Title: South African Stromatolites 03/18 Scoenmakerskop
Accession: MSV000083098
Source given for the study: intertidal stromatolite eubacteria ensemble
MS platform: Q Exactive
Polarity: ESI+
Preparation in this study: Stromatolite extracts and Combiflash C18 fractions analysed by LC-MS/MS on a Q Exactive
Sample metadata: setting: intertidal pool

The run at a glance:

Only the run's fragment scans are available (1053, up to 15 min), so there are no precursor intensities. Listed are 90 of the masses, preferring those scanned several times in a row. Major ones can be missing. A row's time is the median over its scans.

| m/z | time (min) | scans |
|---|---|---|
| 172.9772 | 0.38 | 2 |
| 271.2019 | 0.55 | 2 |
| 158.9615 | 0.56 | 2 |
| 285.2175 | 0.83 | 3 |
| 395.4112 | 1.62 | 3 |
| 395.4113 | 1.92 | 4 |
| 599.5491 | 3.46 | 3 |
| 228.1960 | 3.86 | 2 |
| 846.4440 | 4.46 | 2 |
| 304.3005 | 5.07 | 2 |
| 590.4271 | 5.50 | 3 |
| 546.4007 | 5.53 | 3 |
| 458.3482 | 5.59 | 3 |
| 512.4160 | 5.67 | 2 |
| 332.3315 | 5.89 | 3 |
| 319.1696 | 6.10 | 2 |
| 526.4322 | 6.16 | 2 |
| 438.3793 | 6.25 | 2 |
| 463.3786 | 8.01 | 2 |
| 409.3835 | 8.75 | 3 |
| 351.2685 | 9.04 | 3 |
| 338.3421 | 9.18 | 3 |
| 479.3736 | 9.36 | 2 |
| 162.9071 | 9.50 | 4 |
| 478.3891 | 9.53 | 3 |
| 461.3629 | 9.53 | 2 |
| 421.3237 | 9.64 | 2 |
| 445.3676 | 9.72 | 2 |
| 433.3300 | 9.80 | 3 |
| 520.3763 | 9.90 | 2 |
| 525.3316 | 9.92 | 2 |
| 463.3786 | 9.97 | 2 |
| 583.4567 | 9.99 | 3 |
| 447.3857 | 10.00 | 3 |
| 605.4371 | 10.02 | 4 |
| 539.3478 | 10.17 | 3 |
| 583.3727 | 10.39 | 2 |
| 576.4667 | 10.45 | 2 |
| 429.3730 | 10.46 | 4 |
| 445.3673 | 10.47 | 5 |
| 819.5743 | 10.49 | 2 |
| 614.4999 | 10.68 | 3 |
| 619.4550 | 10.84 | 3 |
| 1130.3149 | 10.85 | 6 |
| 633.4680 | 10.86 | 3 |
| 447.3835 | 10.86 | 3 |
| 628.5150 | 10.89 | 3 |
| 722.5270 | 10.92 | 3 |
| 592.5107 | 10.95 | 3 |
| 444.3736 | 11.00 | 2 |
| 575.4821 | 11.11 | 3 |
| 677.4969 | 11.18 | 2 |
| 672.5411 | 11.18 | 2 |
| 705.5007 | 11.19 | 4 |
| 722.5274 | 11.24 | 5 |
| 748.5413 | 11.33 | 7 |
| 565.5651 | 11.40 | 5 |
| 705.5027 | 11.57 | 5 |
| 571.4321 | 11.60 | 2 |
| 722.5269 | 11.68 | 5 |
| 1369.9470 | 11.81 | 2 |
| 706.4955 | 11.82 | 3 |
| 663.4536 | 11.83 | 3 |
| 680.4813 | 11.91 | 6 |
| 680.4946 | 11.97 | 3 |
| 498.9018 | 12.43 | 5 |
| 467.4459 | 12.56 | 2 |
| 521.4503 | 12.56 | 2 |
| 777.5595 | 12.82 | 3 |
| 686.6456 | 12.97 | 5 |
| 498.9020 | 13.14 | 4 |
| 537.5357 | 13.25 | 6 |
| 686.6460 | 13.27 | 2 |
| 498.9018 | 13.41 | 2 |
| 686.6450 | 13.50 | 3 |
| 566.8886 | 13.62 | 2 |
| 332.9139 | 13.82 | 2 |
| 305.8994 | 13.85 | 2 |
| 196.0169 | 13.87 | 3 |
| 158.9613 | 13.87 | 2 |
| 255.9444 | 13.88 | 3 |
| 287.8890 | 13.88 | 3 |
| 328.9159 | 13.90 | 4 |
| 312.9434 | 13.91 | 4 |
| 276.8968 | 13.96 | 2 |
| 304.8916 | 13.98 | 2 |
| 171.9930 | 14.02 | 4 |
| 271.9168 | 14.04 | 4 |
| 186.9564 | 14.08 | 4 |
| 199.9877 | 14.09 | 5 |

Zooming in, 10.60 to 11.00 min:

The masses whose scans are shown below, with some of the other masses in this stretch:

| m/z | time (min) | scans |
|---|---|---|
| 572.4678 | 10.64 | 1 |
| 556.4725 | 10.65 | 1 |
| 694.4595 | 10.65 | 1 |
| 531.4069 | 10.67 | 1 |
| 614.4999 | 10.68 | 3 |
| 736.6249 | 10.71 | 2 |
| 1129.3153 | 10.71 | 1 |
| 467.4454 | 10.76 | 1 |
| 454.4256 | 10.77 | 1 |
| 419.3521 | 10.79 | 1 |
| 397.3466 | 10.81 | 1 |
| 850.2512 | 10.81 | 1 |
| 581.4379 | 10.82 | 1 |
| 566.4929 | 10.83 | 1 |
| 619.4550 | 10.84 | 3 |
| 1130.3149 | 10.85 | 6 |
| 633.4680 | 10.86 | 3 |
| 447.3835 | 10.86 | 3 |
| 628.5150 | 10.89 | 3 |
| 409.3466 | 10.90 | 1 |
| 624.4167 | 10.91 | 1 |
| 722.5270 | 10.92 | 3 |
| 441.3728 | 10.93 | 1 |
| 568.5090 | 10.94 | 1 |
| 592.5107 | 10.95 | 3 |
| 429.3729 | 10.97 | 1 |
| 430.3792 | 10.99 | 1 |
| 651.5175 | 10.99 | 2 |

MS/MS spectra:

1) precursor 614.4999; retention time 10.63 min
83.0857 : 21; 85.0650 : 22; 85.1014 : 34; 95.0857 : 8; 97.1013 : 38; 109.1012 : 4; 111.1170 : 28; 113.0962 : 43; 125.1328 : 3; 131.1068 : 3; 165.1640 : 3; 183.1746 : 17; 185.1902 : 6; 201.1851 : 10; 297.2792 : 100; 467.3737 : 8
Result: C35H68NO7+; most likely C35H64O7 as [M+NH4]+. No structure assigned. Estimated probability 0.89.
Annotated peaks:
m/z 83.0857 C6H11+
m/z 85.0650 C5H9O+
m/z 85.1014 C6H13+
m/z 95.0857 C7H11+
m/z 97.1013 C7H13+
m/z 111.1170 C8H15+
m/z 113.0962 C7H13O+
m/z 183.1746 C12H23O+
m/z 185.1902 C12H25O+
m/z 201.1851 C12H25O2+
m/z 297.2792 C19H37O2+
m/z 467.3737 C28H51O5+ (C7H17NO2 lost)

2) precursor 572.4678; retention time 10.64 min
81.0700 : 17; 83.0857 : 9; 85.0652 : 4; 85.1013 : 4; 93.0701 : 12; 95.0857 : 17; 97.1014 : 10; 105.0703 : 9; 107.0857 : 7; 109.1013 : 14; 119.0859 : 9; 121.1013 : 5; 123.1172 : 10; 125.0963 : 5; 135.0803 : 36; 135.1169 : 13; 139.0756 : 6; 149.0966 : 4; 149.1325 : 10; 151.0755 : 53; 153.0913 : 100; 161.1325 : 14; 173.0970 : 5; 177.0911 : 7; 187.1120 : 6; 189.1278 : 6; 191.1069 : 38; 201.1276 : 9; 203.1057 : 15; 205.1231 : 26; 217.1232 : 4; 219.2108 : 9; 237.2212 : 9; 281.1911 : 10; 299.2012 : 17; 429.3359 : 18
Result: C36H62NO4+; most likely C36H58O4 as [M+NH4]+. No structure assigned. Estimated probability 0.83.
Annotated peaks:
m/z 81.0700 C6H9+
m/z 83.0857 C6H11+
m/z 85.1013 C6H13+
m/z 93.0701 C7H9+
m/z 95.0857 C7H11+
m/z 97.1014 C7H13+
m/z 105.0703 C8H9+
m/z 107.0857 C8H11+
m/z 109.1013 C8H13+
m/z 119.0859 C9H11+
m/z 121.1013 C9H13+
m/z 123.1172 C9H15+
m/z 125.0963 C8H13O+
m/z 135.0803 C9H11O+
m/z 135.1169 C10H15+
m/z 139.0756 C8H11O2+
m/z 149.0966 C10H13O+
m/z 149.1325 C11H17+
m/z 151.0755 C9H11O2+
m/z 153.0913 C9H13O2+
m/z 161.1325 C12H17+
m/z 173.0970 C12H13O+
m/z 177.0911 C11H13O2+
m/z 187.1120 C13H15O+
m/z 189.1278 C13H17O+
m/z 191.1069 C12H15O2+
m/z 201.1276 C14H17O+
m/z 205.1231 C13H17O2+
m/z 217.1232 C14H17O2+
m/z 219.2108 C16H27+
m/z 237.2212 C16H29O+
m/z 281.1911 C20H25O+
m/z 299.2012 C20H27O2+
m/z 429.3359 C28H45O3+ (C8H17NO lost)

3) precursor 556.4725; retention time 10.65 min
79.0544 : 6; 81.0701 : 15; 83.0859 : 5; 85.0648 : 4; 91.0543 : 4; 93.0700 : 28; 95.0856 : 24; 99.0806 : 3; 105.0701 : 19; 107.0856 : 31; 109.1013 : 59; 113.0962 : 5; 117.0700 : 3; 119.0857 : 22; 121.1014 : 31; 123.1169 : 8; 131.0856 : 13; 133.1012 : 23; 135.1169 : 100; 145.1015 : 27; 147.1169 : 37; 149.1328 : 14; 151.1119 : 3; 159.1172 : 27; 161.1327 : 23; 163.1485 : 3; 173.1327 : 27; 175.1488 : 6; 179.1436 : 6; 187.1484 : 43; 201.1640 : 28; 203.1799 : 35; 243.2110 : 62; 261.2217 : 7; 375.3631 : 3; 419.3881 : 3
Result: Best ion formula, uncertain: C36H62NO3+. Estimated probability 0.84.
Annotated peaks:
m/z 79.0544 C6H7+
m/z 81.0701 C6H9+
m/z 83.0859 C6H11+
m/z 85.0648 C5H9O+
m/z 91.0543 C7H7+
m/z 93.0700 C7H9+
m/z 95.0856 C7H11+
m/z 105.0701 C8H9+
m/z 107.0856 C8H11+
m/z 109.1013 C8H13+
m/z 113.0962 C7H13O+
m/z 119.0857 C9H11+
m/z 121.1014 C9H13+
m/z 123.1169 C9H15+
m/z 131.0856 C10H11+
m/z 133.1012 C10H13+
m/z 135.1169 C10H15+
m/z 145.1015 C11H13+
m/z 147.1169 C11H15+
m/z 149.1328 C11H17+
m/z 159.1172 C12H15+
m/z 161.1327 C12H17+
m/z 173.1327 C13H17+
m/z 175.1488 C13H19+
m/z 179.1436 C12H19O+
m/z 187.1484 C14H19+
m/z 201.1640 C15H21+
m/z 203.1799 C15H23+
m/z 243.2110 C18H27+
m/z 261.2217 C18H29O+

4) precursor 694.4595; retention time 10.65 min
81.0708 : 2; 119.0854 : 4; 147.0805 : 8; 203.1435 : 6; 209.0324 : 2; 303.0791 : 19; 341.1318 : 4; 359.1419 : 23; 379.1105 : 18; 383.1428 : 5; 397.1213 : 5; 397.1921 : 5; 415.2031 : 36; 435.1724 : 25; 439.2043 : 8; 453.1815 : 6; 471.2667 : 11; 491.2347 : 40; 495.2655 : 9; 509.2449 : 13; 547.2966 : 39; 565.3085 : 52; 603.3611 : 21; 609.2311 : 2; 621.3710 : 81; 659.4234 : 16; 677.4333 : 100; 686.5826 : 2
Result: Best ion formula, uncertain: C42H65NO5P+. Estimated probability 0.63.
Annotated peaks:
m/z 147.0805 C10H11O+
m/z 203.1435 C14H19O+
m/z 383.1428 C22H24O4P+
m/z 397.1213 C22H22O5P+
m/z 397.1921 C24H30O3P+
m/z 415.2031 C24H32O4P+
m/z 439.2043 C26H32O4P+
m/z 453.1815 C26H30O5P+
m/z 471.2667 C28H40O4P+
m/z 495.2655 C30H40O4P+ (C12H25NO lost)
m/z 509.2449 C30H38O5P+ (C12H27N lost)
m/z 565.3085 C34H46O5P+ (C8H19N lost)
m/z 621.3710 C38H54O5P+ (C4H11N lost)
m/z 659.4234 C42H60O4P+ (H2O + NH3 lost)
m/z 677.4333 C42H62O5P+ (NH3 lost)

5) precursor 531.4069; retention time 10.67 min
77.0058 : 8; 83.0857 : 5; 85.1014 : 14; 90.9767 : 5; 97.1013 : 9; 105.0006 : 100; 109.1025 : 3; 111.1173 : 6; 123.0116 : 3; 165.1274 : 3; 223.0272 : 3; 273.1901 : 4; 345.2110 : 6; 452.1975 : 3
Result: C30H59O5S+; most likely C30H58O5S as [M+H]+. No structure assigned. Estimated probability 0.96. Class: Carboxylic acids and derivatives.
Annotated peaks:
m/z 77.0058 C2H5OS+
m/z 83.0857 C6H11+
m/z 85.1014 C6H13+
m/z 97.1013 C7H13+
m/z 105.0006 C3H5O2S+
m/z 111.1173 C8H15+
m/z 345.2110 C18H33O4S+ (C12H26O lost)
Chance of each structure for C30H58O5S [M+H]+:
Didodecyl 3,3'-sulphinylbispropionate, CCCCCCCCCCCCOC(=O)CC[S+]([O-])CCC(=O)OCCCCCCCCCCCC: 0.44
CCCCCCCCCCCCOC(=O)CCSCCC(=O)OCCCCCCC(O)CCCCC: 0.04
CCCCCCCCCCCCOC(=O)CCSCC(O)C(=O)OCCCCCCCCCCCC: 0.03
CCCCCCCCCCCCOC(=O)CCSCCC(=O)OCCCCCCCCCCCCO (in silico): 0.03
not listed: 0.46

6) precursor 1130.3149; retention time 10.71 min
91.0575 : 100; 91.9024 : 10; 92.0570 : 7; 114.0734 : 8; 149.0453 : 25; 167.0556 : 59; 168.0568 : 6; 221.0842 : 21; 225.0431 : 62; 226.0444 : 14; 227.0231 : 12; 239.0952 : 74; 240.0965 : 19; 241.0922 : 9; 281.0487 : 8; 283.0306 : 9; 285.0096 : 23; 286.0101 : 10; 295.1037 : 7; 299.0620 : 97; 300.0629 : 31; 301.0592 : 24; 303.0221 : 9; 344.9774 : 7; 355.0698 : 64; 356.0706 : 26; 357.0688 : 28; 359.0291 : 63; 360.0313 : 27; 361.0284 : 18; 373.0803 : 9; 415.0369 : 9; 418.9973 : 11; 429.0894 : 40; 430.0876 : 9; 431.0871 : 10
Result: Likely siloxane background ion. Estimated probability 0.95.

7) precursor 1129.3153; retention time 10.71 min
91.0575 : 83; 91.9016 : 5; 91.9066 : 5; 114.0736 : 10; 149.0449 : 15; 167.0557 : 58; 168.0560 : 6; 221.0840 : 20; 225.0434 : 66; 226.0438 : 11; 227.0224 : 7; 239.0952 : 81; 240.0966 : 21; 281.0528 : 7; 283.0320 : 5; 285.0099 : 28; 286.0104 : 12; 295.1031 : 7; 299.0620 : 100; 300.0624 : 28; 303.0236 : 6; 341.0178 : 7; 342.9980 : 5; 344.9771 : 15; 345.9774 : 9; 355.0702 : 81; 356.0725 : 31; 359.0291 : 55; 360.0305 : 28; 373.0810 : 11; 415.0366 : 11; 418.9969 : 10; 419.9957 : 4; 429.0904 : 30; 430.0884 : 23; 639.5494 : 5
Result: Likely siloxane background ion. Estimated probability 0.95.

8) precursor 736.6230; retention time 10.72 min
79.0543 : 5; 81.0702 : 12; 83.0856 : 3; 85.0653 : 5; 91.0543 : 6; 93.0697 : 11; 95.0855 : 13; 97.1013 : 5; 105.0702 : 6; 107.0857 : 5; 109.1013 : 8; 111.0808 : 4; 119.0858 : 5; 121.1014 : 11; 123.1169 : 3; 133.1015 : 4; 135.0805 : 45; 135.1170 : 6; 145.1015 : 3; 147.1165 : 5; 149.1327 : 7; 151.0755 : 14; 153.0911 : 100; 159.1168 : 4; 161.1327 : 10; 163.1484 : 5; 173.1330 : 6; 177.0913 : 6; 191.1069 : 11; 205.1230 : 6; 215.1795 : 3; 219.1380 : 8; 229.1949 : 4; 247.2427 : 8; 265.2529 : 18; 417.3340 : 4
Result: Fragments with one fitting formula: 173.1330 C13H17+, 163.1484 C12H19+, 161.1327 C12H17+, 149.1327 C11H17+, 135.1170 C10H15+, 121.1014 C9H13+, 119.0858 C9H11+, 109.1013 C8H13+, 107.0857 C8H11+, 105.0702 C8H9+, 95.0855 C7H11+, 93.0697 C7H9+, 91.0543 C7H7+, 81.0702 C6H9+, 79.0543 C6H7+. Tentative formulas, best first: C48H82NO4+, score 0.45; C41H87NO7P+, score 0.26.

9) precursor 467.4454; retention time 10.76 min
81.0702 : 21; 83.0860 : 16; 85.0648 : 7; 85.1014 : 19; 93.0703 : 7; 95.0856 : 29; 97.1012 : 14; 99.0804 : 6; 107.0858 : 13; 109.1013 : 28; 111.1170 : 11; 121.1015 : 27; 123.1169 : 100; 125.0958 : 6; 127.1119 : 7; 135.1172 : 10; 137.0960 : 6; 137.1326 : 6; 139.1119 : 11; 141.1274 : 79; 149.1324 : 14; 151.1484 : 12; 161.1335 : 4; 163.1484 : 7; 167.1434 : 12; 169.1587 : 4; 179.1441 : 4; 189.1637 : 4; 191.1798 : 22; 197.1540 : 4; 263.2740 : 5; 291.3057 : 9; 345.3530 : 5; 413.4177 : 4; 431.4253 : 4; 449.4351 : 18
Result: Composition C30H59O3+; not identified further. Estimated probability 0.99.
Annotated peaks:
m/z 81.0702 C6H9+
m/z 83.0860 C6H11+
m/z 85.0648 C5H9O+
m/z 85.1014 C6H13+
m/z 93.0703 C7H9+
m/z 95.0856 C7H11+
m/z 97.1012 C7H13+
m/z 99.0804 C6H11O+
m/z 107.0858 C8H11+
m/z 109.1013 C8H13+
m/z 111.1170 C8H15+
m/z 121.1015 C9H13+
m/z 123.1169 C9H15+
m/z 125.0958 C8H13O+
m/z 127.1119 C8H15O+
m/z 135.1172 C10H15+
m/z 137.0960 C9H13O+
m/z 137.1326 C10H17+
m/z 139.1119 C9H15O+
m/z 141.1274 C9H17O+
m/z 149.1324 C11H17+
m/z 151.1484 C11H19+
m/z 161.1335 C12H17+
m/z 163.1484 C12H19+
m/z 167.1434 C11H19O+
m/z 169.1587 C11H21O+
m/z 179.1441 C12H19O+
m/z 189.1637 C14H21+
m/z 191.1798 C14H23+
m/z 197.1540 C12H21O2+
m/z 263.2740 C19H35+
m/z 291.3057 C21H39+ (C9H20O3 lost)
m/z 431.4253 C30H55O+ (2 H2O lost)
m/z 449.4351 C30H57O2+ (H2O lost)

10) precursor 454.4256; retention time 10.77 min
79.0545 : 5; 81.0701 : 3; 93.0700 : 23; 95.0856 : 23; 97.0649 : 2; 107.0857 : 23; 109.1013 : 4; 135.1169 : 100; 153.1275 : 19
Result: Best ion formula, uncertain: C28H56NO3+. Estimated probability 0.82.
Annotated peaks:
m/z 79.0545 C6H7+
m/z 93.0700 C7H9+
m/z 95.0856 C7H11+
m/z 107.0857 C8H11+
m/z 135.1169 C10H15+
m/z 153.1275 C10H17O+

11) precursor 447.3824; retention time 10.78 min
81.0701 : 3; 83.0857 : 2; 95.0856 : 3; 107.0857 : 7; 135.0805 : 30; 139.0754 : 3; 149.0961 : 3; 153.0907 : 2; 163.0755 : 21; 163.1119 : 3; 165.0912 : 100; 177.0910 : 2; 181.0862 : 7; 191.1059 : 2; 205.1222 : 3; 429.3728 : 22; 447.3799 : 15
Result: Composition C29H51O3+; not identified further. Estimated probability 1.00. Class: Prenol lipids.
Annotated peaks:
m/z 107.0857 C8H11+
m/z 135.0805 C9H11O+
m/z 163.0755 C10H11O2+
m/z 165.0912 C10H13O2+
m/z 181.0862 C10H13O3+
m/z 429.3728 C29H49O2+ (H2O lost)
m/z 447.3799 C29H51O3+ precursor

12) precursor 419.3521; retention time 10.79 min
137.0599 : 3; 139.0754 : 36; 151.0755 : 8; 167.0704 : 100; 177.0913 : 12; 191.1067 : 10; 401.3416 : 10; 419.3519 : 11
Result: Composition C27H47O3+; not identified further. Estimated probability 0.99.
Annotated peaks:
m/z 139.0754 C8H11O2+
m/z 151.0755 C9H11O2+
m/z 167.0704 C9H11O3+
m/z 177.0913 C11H13O2+
m/z 191.1067 C12H15O2+
m/z 401.3416 C27H45O2+ (H2O lost)
m/z 419.3519 C27H47O3+ precursor

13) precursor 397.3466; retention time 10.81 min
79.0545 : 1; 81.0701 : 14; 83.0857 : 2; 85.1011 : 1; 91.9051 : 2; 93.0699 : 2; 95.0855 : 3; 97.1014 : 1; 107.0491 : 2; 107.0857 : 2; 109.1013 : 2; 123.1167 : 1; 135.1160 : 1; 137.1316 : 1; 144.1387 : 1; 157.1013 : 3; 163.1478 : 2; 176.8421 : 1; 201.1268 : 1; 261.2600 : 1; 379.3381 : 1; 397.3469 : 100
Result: C28H45O+; most likely C28H44O as [M+H]+. No structure assigned. Estimated probability 0.71.
Annotated peaks:
m/z 79.0545 C6H7+
m/z 81.0701 C6H9+
m/z 83.0857 C6H11+
m/z 85.1011 C6H13+
m/z 93.0699 C7H9+
m/z 95.0855 C7H11+
m/z 97.1014 C7H13+
m/z 107.0491 C7H7O+
m/z 107.0857 C8H11+
m/z 109.1013 C8H13+
m/z 123.1167 C9H15+
m/z 135.1160 C10H15+
m/z 157.1013 C12H13+
m/z 163.1478 C12H19+
m/z 201.1268 C14H17O+ (C14H28 lost)
m/z 379.3381 C28H43+ (H2O lost)
m/z 397.3469 C28H45O+ precursor
Chance of each structure for C28H44O [M+H]+:
campesta-3,5-dien-7-one, CC(C)C(C)CCC(C)C1CCC2C3C(=O)C=C4C=CCCC4(C)C3CCC12C: 0.10
not listed: 0.90

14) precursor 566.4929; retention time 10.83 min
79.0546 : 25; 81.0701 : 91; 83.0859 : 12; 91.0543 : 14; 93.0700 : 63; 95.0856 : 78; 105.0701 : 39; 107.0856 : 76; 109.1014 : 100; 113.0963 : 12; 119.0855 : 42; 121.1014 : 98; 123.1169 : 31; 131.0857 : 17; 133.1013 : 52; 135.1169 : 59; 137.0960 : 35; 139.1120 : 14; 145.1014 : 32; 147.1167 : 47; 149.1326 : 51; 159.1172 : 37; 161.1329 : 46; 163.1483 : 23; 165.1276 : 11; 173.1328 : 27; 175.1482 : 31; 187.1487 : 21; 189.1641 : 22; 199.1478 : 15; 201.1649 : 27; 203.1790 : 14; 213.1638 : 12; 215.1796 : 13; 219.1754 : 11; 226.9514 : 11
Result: Best ion formula, uncertain: C38H64NO2+. Estimated probability 0.58.
Annotated peaks:
m/z 79.0546 C6H7+
m/z 81.0701 C6H9+
m/z 83.0859 C6H11+
m/z 91.0543 C7H7+
m/z 93.0700 C7H9+
m/z 95.0856 C7H11+
m/z 105.0701 C8H9+
m/z 107.0856 C8H11+
m/z 109.1014 C8H13+
m/z 113.0963 C7H13O+
m/z 119.0855 C9H11+
m/z 121.1014 C9H13+
m/z 123.1169 C9H15+
m/z 131.0857 C10H11+
m/z 133.1013 C10H13+
m/z 135.1169 C10H15+
m/z 137.0960 C9H13O+
m/z 139.1120 C9H15O+
m/z 145.1014 C11H13+
m/z 147.1167 C11H15+
m/z 149.1326 C11H17+
m/z 159.1172 C12H15+
m/z 161.1329 C12H17+
m/z 163.1483 C12H19+
m/z 165.1276 C11H17O+
m/z 173.1328 C13H17+
m/z 175.1482 C13H19+
m/z 187.1487 C14H19+
m/z 189.1641 C14H21+
m/z 199.1478 C15H19+
m/z 201.1649 C15H21+
m/z 203.1790 C15H23+
m/z 213.1638 C16H21+
m/z 215.1796 C16H23+
m/z 219.1754 C15H23O+

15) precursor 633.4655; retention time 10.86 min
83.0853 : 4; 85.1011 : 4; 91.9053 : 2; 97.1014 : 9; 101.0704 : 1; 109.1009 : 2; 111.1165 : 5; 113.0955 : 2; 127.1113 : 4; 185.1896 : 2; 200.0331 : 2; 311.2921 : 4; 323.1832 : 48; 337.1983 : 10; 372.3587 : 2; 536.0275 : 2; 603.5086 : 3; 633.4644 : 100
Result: Fragments with one fitting formula: 111.1165 C8H15+, 97.1014 C7H13+, 85.1011 C6H13+, 83.0853 C6H11+.

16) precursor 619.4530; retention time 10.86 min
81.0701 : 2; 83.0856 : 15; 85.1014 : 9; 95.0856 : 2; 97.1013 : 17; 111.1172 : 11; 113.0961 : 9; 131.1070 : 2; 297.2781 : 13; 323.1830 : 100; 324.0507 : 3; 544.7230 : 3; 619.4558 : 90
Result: C35H64NaO7+; most likely C35H64O7 as [M+Na]+. No structure assigned. This ion alone may not settle the call. Estimated probability 0.79.
Annotated peaks:
m/z 83.0856 C6H11+
m/z 85.1014 C6H13+
m/z 97.1013 C7H13+
m/z 111.1172 C8H15+
m/z 113.0961 C7H13O+
m/z 297.2781 C19H37O2+
m/z 323.1830 C16H28NaO5+
m/z 619.4558 C35H64NaO7+ precursor

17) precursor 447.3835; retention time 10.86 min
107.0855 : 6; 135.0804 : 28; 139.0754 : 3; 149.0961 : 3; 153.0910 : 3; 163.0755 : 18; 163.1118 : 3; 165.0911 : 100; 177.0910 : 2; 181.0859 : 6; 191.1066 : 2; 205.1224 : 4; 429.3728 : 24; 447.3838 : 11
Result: Composition C29H51O3+; not identified further. Estimated probability 1.00. Class: Prenol lipids.
Annotated peaks:
m/z 107.0855 C8H11+
m/z 135.0804 C9H11O+
m/z 163.0755 C10H11O2+
m/z 165.0911 C10H13O2+
m/z 181.0859 C10H13O3+
m/z 429.3728 C29H49O2+ (H2O lost)
m/z 447.3838 C29H51O3+ precursor

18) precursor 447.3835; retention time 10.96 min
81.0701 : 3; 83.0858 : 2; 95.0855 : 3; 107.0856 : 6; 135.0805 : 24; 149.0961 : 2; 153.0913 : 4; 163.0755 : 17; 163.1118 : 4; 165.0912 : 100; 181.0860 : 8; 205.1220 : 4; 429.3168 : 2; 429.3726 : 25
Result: Composition C29H51O3+; not identified further. Estimated probability 1.00. Class: Prenol lipids.
Annotated peaks:
m/z 107.0856 C8H11+
m/z 135.0805 C9H11O+
m/z 163.0755 C10H11O2+
m/z 165.0912 C10H13O2+
m/z 181.0860 C10H13O3+
m/z 429.3726 C29H49O2+ (H2O lost)

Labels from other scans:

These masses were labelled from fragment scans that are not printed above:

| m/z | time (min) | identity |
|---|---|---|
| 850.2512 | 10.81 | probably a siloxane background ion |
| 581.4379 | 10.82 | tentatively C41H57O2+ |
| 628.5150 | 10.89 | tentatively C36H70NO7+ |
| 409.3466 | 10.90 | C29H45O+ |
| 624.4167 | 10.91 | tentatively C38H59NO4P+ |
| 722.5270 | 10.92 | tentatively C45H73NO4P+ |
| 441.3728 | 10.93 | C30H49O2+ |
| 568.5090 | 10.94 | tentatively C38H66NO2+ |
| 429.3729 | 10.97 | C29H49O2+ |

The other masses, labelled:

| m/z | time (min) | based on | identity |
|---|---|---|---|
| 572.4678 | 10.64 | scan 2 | probably C36H58O4 [M+NH4]+ |
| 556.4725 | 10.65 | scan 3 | tentatively C36H62NO3+ |
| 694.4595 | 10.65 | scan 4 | tentatively C42H65NO5P+ |
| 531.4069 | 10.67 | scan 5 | probably C30H58O5S [M+H]+ |
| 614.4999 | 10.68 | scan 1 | probably C35H64O7 [M+NH4]+ |
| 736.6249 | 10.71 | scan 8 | unknown |
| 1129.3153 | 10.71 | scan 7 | probably a siloxane background ion |
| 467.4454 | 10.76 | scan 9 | C30H59O3+ |
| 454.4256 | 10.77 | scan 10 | tentatively C28H56NO3+ |
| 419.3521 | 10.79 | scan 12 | C27H47O3+ |
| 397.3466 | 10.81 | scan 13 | probably C28H44O [M+H]+ |
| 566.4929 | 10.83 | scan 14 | tentatively C38H64NO2+ |
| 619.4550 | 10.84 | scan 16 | probably C35H64O7 [M+Na]+ |
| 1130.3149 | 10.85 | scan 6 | probably a siloxane background ion |
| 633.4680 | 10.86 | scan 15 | unknown |
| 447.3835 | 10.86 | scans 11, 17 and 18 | C29H51O3+ |
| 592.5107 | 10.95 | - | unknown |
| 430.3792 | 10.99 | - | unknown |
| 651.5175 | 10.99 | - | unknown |